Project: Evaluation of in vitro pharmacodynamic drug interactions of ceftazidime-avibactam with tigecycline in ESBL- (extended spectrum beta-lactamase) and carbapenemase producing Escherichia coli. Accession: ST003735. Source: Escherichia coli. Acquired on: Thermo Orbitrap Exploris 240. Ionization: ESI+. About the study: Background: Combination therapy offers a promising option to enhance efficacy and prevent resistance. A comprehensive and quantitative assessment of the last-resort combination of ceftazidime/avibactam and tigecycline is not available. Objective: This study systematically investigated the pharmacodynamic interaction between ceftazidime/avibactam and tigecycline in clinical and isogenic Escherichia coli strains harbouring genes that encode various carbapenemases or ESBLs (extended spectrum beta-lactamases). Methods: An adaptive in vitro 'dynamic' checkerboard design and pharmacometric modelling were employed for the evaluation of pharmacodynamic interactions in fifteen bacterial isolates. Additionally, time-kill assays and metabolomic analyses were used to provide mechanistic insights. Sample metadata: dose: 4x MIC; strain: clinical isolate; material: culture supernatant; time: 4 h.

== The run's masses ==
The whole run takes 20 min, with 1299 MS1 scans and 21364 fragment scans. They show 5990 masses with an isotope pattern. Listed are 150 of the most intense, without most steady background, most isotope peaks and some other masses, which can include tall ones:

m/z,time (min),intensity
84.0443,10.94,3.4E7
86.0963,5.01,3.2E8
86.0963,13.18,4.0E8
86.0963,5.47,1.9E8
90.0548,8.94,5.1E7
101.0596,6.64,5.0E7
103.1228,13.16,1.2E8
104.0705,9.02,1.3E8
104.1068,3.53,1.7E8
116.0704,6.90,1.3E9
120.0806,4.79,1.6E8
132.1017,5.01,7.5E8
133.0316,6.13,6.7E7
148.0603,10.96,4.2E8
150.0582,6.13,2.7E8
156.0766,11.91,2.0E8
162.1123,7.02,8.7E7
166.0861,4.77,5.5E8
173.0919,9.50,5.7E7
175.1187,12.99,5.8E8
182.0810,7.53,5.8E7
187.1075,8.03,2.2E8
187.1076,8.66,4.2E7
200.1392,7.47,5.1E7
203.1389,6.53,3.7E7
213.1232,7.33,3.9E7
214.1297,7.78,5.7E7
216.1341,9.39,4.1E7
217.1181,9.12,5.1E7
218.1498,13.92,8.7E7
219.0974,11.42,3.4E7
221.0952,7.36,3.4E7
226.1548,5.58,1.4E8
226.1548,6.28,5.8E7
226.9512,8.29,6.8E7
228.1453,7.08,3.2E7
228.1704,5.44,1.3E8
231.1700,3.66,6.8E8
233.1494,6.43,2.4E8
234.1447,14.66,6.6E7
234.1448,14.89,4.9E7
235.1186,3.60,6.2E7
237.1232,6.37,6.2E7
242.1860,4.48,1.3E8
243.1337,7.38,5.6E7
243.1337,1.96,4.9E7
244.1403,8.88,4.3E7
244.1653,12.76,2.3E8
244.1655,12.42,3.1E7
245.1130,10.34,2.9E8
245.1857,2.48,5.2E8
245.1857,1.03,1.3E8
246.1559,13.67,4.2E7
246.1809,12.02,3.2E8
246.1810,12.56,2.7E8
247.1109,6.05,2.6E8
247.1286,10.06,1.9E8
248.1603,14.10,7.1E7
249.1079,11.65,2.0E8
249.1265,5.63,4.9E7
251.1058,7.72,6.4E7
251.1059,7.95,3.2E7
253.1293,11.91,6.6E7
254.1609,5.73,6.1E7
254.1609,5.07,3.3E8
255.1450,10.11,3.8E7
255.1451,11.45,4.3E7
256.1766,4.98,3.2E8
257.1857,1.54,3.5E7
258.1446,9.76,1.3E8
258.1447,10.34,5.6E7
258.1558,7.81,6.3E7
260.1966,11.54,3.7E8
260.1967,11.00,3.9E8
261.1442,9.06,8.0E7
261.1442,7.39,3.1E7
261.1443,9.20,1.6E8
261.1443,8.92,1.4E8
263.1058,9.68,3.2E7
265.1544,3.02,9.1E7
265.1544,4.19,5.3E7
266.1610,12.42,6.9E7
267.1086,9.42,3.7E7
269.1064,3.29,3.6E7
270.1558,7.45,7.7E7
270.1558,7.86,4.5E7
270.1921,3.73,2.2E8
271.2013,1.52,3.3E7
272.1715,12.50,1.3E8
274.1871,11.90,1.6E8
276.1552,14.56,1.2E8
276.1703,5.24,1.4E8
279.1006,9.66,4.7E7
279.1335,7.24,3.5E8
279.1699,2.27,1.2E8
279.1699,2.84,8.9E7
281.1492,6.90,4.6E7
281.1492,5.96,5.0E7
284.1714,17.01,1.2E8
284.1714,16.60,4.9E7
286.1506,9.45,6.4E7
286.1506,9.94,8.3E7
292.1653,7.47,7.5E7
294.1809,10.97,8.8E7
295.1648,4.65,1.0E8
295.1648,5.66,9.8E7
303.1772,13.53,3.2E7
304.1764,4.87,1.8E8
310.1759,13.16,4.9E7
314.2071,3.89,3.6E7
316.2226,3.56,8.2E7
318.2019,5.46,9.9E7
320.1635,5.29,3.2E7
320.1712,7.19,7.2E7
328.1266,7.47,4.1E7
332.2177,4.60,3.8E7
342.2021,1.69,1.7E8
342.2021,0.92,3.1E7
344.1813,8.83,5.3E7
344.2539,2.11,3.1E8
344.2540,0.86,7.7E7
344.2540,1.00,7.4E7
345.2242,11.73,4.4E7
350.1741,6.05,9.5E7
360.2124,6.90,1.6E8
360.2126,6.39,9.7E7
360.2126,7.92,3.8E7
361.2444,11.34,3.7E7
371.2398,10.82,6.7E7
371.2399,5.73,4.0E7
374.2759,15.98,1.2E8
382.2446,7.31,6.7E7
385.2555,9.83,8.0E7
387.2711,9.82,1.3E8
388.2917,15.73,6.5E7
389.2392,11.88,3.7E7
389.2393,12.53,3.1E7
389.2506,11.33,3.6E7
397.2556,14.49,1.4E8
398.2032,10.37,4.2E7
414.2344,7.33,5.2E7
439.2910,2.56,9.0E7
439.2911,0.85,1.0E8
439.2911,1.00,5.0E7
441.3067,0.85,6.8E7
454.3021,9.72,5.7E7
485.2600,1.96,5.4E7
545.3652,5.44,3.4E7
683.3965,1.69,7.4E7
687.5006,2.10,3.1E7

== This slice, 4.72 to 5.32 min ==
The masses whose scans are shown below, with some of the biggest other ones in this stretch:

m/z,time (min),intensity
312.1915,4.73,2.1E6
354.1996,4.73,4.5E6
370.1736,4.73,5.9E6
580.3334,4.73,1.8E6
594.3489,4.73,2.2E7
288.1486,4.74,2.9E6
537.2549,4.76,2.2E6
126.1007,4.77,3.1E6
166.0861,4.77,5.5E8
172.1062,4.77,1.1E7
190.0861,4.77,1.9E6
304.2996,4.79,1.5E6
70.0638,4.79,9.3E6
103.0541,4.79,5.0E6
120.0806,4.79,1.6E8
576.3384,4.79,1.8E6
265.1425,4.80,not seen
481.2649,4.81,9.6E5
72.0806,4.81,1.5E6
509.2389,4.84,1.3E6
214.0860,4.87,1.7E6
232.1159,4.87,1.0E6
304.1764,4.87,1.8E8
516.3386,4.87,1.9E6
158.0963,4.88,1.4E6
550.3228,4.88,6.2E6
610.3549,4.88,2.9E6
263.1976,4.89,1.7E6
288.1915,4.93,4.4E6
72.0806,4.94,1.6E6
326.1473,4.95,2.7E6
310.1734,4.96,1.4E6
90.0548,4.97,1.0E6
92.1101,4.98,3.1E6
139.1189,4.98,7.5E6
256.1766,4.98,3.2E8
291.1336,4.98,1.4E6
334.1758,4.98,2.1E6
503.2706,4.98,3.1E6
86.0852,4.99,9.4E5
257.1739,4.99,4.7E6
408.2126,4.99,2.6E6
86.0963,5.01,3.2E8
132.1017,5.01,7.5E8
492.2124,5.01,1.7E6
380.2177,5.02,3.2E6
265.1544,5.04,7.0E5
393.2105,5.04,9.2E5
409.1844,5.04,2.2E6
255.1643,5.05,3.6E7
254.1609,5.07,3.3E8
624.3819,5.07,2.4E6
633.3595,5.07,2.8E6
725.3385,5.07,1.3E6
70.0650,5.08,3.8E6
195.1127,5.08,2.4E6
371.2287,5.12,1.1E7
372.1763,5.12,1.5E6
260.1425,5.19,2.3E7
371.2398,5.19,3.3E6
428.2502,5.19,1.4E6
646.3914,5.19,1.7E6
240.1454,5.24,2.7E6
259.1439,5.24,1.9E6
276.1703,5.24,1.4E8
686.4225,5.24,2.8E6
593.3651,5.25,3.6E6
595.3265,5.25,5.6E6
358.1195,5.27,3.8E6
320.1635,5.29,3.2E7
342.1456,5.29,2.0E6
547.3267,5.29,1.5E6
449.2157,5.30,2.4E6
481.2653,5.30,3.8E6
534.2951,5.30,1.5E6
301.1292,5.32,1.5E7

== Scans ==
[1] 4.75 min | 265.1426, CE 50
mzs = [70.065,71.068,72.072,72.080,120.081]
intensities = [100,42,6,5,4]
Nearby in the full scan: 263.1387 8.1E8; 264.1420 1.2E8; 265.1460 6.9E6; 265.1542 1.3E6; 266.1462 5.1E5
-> Low-mass fragments fit 72.080 C4H10N+, 70.065 C4H8N+.

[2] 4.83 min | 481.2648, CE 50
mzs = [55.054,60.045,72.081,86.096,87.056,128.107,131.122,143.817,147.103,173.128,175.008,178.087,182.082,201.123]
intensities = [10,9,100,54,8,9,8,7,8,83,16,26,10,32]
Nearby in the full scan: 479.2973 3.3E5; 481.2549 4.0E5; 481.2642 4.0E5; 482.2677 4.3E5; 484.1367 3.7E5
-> Low-mass fragments fit 173.128 C8H17N2O2+, 128.107 C7H14NO+, 86.096 C5H12N+, 72.081 C4H10N+, 60.045 C2H6NO+, 55.054 C4H7+. The spectrum may be mixed.

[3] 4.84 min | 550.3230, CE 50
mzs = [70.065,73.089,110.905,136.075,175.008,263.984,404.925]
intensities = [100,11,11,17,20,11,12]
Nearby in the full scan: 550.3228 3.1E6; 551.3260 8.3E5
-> Low-mass fragments fit 136.075 C8H10NO+, 70.065 C4H8N+.

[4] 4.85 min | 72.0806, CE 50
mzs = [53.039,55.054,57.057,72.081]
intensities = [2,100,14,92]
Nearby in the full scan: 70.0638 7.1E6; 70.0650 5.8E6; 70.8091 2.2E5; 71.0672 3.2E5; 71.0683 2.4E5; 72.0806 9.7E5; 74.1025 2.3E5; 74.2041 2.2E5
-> The ion is C4H10N+. May be an in-source fragment. (p = 1.00).
Annotated peaks:
- 72.081 C4H10N+ (precursor)
- 55.054 C4H7+ (loss of NH3)

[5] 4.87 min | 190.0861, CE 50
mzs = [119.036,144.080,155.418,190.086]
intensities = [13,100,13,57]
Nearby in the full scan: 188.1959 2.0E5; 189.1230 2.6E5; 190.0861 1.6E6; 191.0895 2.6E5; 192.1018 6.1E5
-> Likely formula C11H11NO2 ([M+H]+, ion C11H12NO2+). This scan alone may not settle the call. (p = 0.85).
Annotated peaks:
- 190.086 C11H12NO2+ (precursor)
- 144.080 C10H10N+ (loss of CH2O2)
- 119.036 C7H5NO+•

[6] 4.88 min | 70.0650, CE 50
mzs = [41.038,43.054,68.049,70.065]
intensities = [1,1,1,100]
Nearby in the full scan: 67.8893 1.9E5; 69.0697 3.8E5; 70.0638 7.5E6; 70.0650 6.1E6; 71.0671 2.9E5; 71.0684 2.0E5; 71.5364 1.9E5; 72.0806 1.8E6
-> The ion is C4H8N+. (p = 0.99).
Annotated peaks:
- 70.065 C4H8N+ (precursor)
- 43.054 C3H7+ (loss of HCN)
- 41.038 C3H5+ (loss of CH3N)

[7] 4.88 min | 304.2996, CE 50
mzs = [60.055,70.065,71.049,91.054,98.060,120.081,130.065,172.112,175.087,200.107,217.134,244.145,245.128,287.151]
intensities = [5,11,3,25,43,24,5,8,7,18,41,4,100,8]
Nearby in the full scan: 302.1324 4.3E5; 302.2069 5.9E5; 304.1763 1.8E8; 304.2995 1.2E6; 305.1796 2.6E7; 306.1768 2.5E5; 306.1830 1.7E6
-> Tentative composition C21H38N+. Much of the strong signal is not assigned to this ion. The spectrum may be mixed.

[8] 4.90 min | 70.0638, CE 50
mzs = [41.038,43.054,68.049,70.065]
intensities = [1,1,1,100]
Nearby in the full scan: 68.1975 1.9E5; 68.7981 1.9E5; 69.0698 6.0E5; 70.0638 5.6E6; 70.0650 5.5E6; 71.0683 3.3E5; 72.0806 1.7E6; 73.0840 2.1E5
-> Tentative composition C4H8N+. (p = 0.88) The spectrum may be mixed.
Annotated peaks:
- 70.065 C4H8N+ (precursor)
- 43.054 C3H7+ (loss of HCN)
- 41.038 C3H5+ (loss of CH3N)

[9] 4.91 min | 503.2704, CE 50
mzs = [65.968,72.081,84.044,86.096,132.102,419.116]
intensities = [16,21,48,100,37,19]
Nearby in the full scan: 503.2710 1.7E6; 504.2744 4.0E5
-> Tentative composition C22H39N4O9+. (p = 0.74).
Annotated peaks:
- 132.102 C6H14NO2+
- 86.096 C5H12N+
- 84.044 C4H6NO+
- 72.081 C4H10N+

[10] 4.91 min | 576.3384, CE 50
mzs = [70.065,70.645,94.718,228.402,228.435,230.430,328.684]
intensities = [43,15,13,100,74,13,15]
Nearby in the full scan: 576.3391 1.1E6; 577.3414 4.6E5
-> Tentative composition C29H46N5O7+. Another ion of the same compound would help confirm this. Much of the strong signal is not assigned to this ion.

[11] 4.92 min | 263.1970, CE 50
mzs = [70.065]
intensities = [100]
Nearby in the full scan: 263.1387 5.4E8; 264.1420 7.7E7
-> Tentative composition C12H27N2O4+. Another ion of the same compound would help confirm this. (p = 0.67) The spectrum may be mixed.
Annotated peaks:
- 70.065 C4H8N+

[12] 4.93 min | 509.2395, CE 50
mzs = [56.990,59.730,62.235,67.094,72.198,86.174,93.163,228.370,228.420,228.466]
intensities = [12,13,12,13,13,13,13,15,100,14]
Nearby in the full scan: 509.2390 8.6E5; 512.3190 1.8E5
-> The ion is C27H33N4O6+. Another ion of the same compound would help confirm this. Much of the strong signal is not assigned to this ion.

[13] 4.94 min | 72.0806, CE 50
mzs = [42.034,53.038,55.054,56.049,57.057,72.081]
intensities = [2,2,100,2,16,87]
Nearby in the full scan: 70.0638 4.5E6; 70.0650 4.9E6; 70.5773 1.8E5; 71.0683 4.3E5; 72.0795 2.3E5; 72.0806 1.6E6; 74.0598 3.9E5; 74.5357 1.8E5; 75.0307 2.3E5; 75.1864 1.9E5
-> The ion is C4H10N+. May be an in-source fragment. (p = 1.00).
Annotated peaks:
- 72.081 C4H10N+ (precursor)
- 55.054 C4H7+ (loss of NH3)

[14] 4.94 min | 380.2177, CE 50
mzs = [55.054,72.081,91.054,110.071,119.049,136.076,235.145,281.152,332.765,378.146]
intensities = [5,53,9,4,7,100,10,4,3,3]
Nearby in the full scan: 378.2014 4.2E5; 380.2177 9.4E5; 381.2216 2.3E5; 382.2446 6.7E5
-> Likely formula C19H29N3O5 ([M+H]+, ion C19H30N3O5+). (p = 1.00).
Ranked candidates for C19H29N3O5 [M+H]+:
- Val-tyr-val, CC(C)C(N)C(=O)NC(Cc1ccc(O)cc1)C(=O)NC(C(=O)O)C(C)C: 0.23
- Tyr-Val-Val, CC(C)C(NC(=O)C(NC(=O)C(N)Cc1ccc(O)cc1)C(C)C)C(=O)O: 0.07
- other: 0.70
Annotated peaks:
- 235.145 C13H19N2O2+
- 136.076 C8H10NO+
- 119.049 C8H7O+
- 110.071 C5H8N3+
- 91.054 C7H7+
- 72.081 C4H10N+
- 55.054 C4H7+

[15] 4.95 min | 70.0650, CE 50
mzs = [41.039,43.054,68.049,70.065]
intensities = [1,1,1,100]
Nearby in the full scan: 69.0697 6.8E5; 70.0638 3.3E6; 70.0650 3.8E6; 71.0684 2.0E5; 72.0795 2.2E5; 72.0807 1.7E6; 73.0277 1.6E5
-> The ion is C4H8N+. (p = 0.99).
Annotated peaks:
- 70.065 C4H8N+ (precursor)
- 43.054 C3H7+ (loss of HCN)
- 41.039 C3H5+ (loss of CH3N)

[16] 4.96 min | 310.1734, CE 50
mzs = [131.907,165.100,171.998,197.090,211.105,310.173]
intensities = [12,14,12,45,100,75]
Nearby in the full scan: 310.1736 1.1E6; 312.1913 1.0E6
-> Likely formula C13H25N3O4 ([M+Na]+, ion C13H25N3NaO4+). (p = 0.78).
Ranked candidates for C13H25N3O4 [M+Na]+:
- Gly-Ile-Val, CCC(C)C(NC(=O)CN)C(=O)NC(C(=O)O)C(C)C: 0.08
- Ile-Gly-Val, CCC(C)C(N)C(=O)NCC(=O)NC(C(=O)O)C(C)C: 0.05
- Gly-Leu-Val, CC(C)CC(NC(=O)CN)C(=O)NC(C(=O)O)C(C)C: 0.04
- Gly-Val-Leu, CC(C)CC(NC(=O)C(NC(=O)CN)C(C)C)C(=O)O: 0.04
- CCCC(NC(=O)CN)C(=O)NC(CC(C)C)C(=O)O (in silico): 0.04
- other: 0.75
Annotated peaks:
- 310.173 C13H25N3NaO4+ (precursor)
- 211.105 C8H16N2NaO3+ (loss of C5H9NO)
- 197.090 C7H14N2NaO3+
- 165.100 C7H14N2NaO+

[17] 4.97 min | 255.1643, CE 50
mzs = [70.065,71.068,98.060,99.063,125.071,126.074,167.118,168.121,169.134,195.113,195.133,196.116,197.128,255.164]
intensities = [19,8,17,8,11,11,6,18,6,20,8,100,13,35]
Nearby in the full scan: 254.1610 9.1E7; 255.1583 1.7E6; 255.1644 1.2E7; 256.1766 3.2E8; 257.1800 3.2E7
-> The ion is C11H20N5O2+. The selected precursor is its M+1 isotope peak.

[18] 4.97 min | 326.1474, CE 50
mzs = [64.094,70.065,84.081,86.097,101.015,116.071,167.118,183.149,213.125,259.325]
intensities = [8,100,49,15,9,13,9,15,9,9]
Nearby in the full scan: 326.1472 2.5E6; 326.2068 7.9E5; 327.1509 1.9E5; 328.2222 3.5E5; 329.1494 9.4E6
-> Comes out with scan 16, and the two masses fit one molecule, C13H25N3O4, as [M+Na]+ there and [M+K]+ here. So this ion is probably C13H25KN3O4+.
Annotated peaks:
- 213.125 C10H22KO2+
- 183.149 C10H19N2O+
- 167.118 C9H15N2O+
- 116.071 C5H10NO2+
- 86.097 C5H12N+
- 84.081 C5H10N+
- 70.065 C4H8N+

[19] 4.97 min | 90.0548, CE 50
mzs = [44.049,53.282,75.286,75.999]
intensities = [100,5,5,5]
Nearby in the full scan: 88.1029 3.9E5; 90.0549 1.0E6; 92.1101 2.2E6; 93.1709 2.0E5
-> The ion is C3H8NO2+. This scan alone may not settle the call. (p = 0.98).
Ranked candidates for C3H7NO2 [M+H]+:
- Alanine, CC(N)C(=O)O: 0.23
- Sarcosine, CNCC(=O)O: 0.03
- beta-Alanine, NCCC(=O)O: 0.03
- other: 0.71
Annotated peaks:
- 44.049 C2H6N+ (loss of CH2O2)

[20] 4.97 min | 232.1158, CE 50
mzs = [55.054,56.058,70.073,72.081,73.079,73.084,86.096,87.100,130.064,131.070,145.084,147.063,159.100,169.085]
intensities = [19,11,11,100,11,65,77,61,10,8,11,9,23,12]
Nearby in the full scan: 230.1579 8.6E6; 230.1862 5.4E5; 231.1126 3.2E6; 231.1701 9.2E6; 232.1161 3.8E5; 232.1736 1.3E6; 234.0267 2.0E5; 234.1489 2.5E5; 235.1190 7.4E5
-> The ion is C13H15N2O2+. The selected precursor is its M+1 isotope peak. The spectrum may be mixed.

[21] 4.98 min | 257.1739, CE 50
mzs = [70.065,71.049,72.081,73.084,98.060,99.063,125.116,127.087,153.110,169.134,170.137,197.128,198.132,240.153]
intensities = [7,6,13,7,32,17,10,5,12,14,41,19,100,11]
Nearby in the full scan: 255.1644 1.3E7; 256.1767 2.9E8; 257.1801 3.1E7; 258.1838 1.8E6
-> Low-mass fragments fit 72.081 C4H10N+, 71.049 C4H7O+, 70.065 C4H8N+. The spectrum may be mixed.

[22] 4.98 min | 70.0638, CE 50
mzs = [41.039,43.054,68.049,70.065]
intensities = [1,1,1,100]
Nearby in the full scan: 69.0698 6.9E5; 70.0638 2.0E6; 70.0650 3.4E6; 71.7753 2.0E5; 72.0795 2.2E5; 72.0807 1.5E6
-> Tentative composition C4H8N+. (p = 0.88).
Annotated peaks:
- 70.065 C4H8N+ (precursor)
- 43.054 C3H7+ (loss of HCN)
- 41.039 C3H5+ (loss of CH3N)

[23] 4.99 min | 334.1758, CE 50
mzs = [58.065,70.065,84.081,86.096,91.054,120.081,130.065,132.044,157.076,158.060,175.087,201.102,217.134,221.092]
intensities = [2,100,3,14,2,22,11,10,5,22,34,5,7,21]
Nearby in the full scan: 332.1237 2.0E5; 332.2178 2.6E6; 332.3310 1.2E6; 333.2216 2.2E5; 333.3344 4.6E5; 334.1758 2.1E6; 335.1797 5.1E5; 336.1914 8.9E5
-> [M+H]+ of C17H23N3O4; a weak lead is Pro-Phe-Ala, CC(NC(=O)C(Cc1ccccc1)NC(=O)C1CCCN1)C(=O)O or something close to it. (p = 0.67).
Annotated peaks:
- 221.092 C11H13N2O3+
- 217.134 C13H17N2O+
- 201.102 C12H13N2O+
- 175.087 C10H11N2O+
- 158.060 C10H8NO+
- 157.076 C10H9N2+
- 132.044 C8H6NO+
- 130.065 C9H8N+
- 120.081 C8H10N+
- 86.096 C5H12N+
- 70.065 C4H8N+

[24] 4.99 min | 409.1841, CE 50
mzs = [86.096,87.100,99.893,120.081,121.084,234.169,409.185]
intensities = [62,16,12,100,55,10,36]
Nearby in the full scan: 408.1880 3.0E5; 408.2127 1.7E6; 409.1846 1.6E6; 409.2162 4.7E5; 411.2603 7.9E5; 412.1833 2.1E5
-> Likely formula C17H30N4O5 ([M+K]+, ion C17H30KN4O5+). (p = 0.87). Likely class: Polypeptides. Another ion of the same compound would help confirm this.
Annotated peaks:
- 409.185 C17H30KN4O5+ (precursor)
- 234.169 C11H24NO4+
- 120.081 C8H10N+
- 86.096 C5H12N+

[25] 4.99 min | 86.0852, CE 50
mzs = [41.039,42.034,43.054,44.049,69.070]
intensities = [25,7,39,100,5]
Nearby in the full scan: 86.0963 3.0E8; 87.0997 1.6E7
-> Low-mass fragments fit 44.049 C2H6N+, 43.054 C3H7+, 42.034 C2H4N+, 41.039 C3H5+. The spectrum may be mixed.

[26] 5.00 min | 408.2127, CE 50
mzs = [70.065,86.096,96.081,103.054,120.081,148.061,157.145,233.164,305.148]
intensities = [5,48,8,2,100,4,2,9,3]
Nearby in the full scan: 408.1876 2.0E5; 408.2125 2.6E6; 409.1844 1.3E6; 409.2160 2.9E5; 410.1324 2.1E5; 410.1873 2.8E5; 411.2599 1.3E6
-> Likely formula C20H29N3O6 ([M+H]+, ion C20H30N3O6+). (p = 0.96). Likely class: Polypeptides.
Ranked candidates for C20H29N3O6 [M+H]+:
- Leu-Phe-Glu, CC(C)CC(N)C(=O)NC(Cc1ccccc1)C(=O)NC(CCC(=O)O)C(=O)O: 0.28
- Ile-Phe-Glu, CCC(C)C(N)C(=O)NC(Cc1ccccc1)C(=O)NC(CCC(=O)O)C(=O)O: 0.17
- other: 0.55
Annotated peaks:
- 233.164 C14H21N2O+
- 120.081 C8H10N+
- 96.081 C6H10N+
- 86.096 C5H12N+
- 70.065 C4H8N+

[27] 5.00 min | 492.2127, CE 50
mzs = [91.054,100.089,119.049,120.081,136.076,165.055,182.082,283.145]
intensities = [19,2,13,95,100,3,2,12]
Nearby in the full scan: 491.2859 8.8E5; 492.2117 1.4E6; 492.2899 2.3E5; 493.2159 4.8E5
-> Likely formula C27H29N3O6 ([M+H]+, ion C27H30N3O6+). (p = 1.00). Likely class: Polypeptides.
Ranked candidates for C27H29N3O6 [M+H]+:
- Tyr-Phe-Tyr, NC(Cc1ccc(O)cc1)C(=O)NC(Cc1ccccc1)C(=O)NC(Cc1ccc(O)cc1)C(=O)O: 0.26
- Phe-Tyr-Tyr, NC(Cc1ccccc1)C(=O)NC(Cc1ccc(O)cc1)C(=O)NC(Cc1ccc(O)cc1)C(=O)O: 0.19
- other: 0.55
Annotated peaks:
- 136.076 C8H10NO+
- 120.081 C8H10N+
- 119.049 C8H7O+
- 91.054 C7H7+

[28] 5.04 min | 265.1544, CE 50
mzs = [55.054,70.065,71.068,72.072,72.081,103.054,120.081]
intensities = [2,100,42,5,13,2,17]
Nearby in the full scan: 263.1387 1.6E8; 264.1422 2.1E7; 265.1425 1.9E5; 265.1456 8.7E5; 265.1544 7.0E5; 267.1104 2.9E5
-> Tentative composition C14H21N2O3+. (p = 0.73) The spectrum may be mixed.
Annotated peaks:
- 120.081 C8H10N+
- 72.081 C4H10N+
- 70.065 C4H8N+

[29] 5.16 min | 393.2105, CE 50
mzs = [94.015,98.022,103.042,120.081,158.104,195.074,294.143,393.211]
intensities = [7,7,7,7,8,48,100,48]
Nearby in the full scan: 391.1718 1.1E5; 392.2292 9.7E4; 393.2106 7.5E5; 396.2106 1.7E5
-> Comes out with scan 24, and together they fit one molecule, C17H30N4O5, as [M+K]+ there and [M+Na]+ here. That would make the ion C17H30N4NaO5+.
Annotated peaks:
- 393.211 C17H30N4NaO5+ (precursor)
- 294.143 C12H21N3NaO4+ (loss of C5H9NO)
- 195.074 C7H12N2NaO3+
- 120.081 C8H10N+
- 98.022 C2H5NNaO2+

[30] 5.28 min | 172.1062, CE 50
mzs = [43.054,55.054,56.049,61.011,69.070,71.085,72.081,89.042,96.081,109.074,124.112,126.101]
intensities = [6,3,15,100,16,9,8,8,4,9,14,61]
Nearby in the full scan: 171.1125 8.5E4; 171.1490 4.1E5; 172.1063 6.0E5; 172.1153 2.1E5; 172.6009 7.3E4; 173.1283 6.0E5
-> Neutral losses: CH2O2 to 126.101. Low-mass fragments fit 72.081 C4H10N+, 71.085 C5H11+, 69.070 C5H9+, 56.049 C3H6N+, 43.054 C3H7+.

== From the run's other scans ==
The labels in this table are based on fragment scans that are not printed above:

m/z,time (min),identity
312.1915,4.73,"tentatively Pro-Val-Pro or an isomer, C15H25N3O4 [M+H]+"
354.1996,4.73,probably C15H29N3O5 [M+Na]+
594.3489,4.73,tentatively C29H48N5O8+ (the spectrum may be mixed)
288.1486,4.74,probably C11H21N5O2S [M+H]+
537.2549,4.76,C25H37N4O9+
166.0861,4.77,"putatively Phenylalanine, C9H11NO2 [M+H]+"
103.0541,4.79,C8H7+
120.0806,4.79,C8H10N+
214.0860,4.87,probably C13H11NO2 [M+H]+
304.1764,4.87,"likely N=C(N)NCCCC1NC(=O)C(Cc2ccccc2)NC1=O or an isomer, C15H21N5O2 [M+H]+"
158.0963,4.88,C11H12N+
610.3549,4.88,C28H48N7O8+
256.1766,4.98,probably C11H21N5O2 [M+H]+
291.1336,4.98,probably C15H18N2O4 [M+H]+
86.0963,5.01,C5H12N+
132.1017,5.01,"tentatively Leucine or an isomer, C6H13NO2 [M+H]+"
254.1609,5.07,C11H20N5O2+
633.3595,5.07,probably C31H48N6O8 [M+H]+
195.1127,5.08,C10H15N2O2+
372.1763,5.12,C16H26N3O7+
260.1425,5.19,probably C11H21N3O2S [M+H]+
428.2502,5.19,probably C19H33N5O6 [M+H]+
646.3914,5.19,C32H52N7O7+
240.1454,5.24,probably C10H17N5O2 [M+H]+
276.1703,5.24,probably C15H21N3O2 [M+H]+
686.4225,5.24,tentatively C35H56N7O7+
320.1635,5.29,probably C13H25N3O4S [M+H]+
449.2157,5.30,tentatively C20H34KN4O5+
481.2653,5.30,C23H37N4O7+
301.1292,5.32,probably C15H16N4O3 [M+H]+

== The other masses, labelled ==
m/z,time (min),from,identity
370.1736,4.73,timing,probably [M+K]+ of the molecule that gives 354.1996 (C15H29N3O5)
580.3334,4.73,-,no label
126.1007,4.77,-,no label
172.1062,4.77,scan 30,no label
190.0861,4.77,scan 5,probably C11H11NO2 [M+H]+
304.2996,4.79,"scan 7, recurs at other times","tentatively C21H38N+ (the spectrum may be mixed) (perhaps background, or a peak's tail)"
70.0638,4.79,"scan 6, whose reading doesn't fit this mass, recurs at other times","no label (perhaps background, or a peak's tail)"
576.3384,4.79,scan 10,tentatively C29H46N5O7+ (the spectrum may be mixed)
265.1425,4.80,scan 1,no label
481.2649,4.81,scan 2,no label
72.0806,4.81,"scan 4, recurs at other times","C4H10N+ (perhaps background, or a peak's tail)"
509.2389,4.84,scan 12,probably C27H33N4O6+ (the spectrum may be mixed)
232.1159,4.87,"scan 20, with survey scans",probably an isotope peak of 231.1126
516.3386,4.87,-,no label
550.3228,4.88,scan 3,no label
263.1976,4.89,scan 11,tentatively C12H27N2O4+ (the spectrum may be mixed)
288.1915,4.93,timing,probably [M+H]+ of the molecule that gives 326.1473 (C13H25N3O4)
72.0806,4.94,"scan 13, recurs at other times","C4H10N+ (perhaps background, or a peak's tail)"
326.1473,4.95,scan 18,probably C13H25N3O4 [M+K]+
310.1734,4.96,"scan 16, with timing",probably [M+Na]+ of the molecule that gives 326.1473 (C13H25N3O4)
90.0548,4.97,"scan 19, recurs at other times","probably C3H8NO2+ (perhaps background, or a peak's tail)"
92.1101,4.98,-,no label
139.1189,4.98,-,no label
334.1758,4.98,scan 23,"tentatively Pro-Phe-Ala or an isomer, C17H23N3O4 [M+H]+"
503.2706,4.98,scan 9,tentatively C22H39N4O9+
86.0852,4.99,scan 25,no label
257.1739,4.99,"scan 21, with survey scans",probably an isotope peak of 256.1766
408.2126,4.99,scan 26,probably C20H29N3O6 [M+H]+
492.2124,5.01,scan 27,probably C27H29N3O6 [M+H]+
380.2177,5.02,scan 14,probably C19H29N3O5 [M+H]+
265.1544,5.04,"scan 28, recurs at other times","tentatively C14H21N2O3+ (the spectrum may be mixed) (perhaps background, or a peak's tail)"
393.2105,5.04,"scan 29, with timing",probably [M+Na]+ of the molecule that gives 409.1844 (C17H30N4O5)
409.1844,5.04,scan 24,probably C17H30N4O5 [M+K]+
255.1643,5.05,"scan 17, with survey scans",probably an isotope peak of 254.1609
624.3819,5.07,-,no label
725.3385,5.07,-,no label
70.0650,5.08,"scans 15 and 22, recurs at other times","C4H8N+ (perhaps background, or a peak's tail)"
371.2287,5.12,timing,probably [M+H]+ of the molecule that gives 409.1844 (C17H30N4O5)
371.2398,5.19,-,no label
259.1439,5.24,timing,probably [M+H-NH3]+ of the molecule that gives 276.1703 (C15H21N3O2)
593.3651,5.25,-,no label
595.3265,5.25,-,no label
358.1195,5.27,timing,probably [M+K]+ of the molecule that gives 320.1635 (C13H25N3O4S)
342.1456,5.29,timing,probably [M+Na]+ of the molecule that gives 320.1635 (C13H25N3O4S)
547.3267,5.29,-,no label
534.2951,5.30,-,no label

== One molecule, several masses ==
- At 4.73 min, 2 masses probably come from one molecule, C15H29N3O5: 354.1996 [M+Na]+ and 370.1736 [M+K]+.
- At 4.95 min, 3 masses probably come from one molecule, C13H25N3O4: 326.1473 [M+K]+, 288.1915 [M+H]+ and 310.1734 [M+Na]+.
- At 5.04 min, 3 masses probably come from one molecule, C17H30N4O5: 409.1844 [M+K]+, 371.2287 [M+H]+ and 393.2105 [M+Na]+.
- At 5.24 min, 2 masses probably come from one molecule, C15H21N3O2: 276.1703 [M+H]+ and 259.1439 [M+H-NH3]+.
- At 5.29 min, 3 masses probably come from one molecule, C13H25N3O4S: 320.1635 [M+H]+, 342.1456 [M+Na]+ and 358.1195 [M+K]+.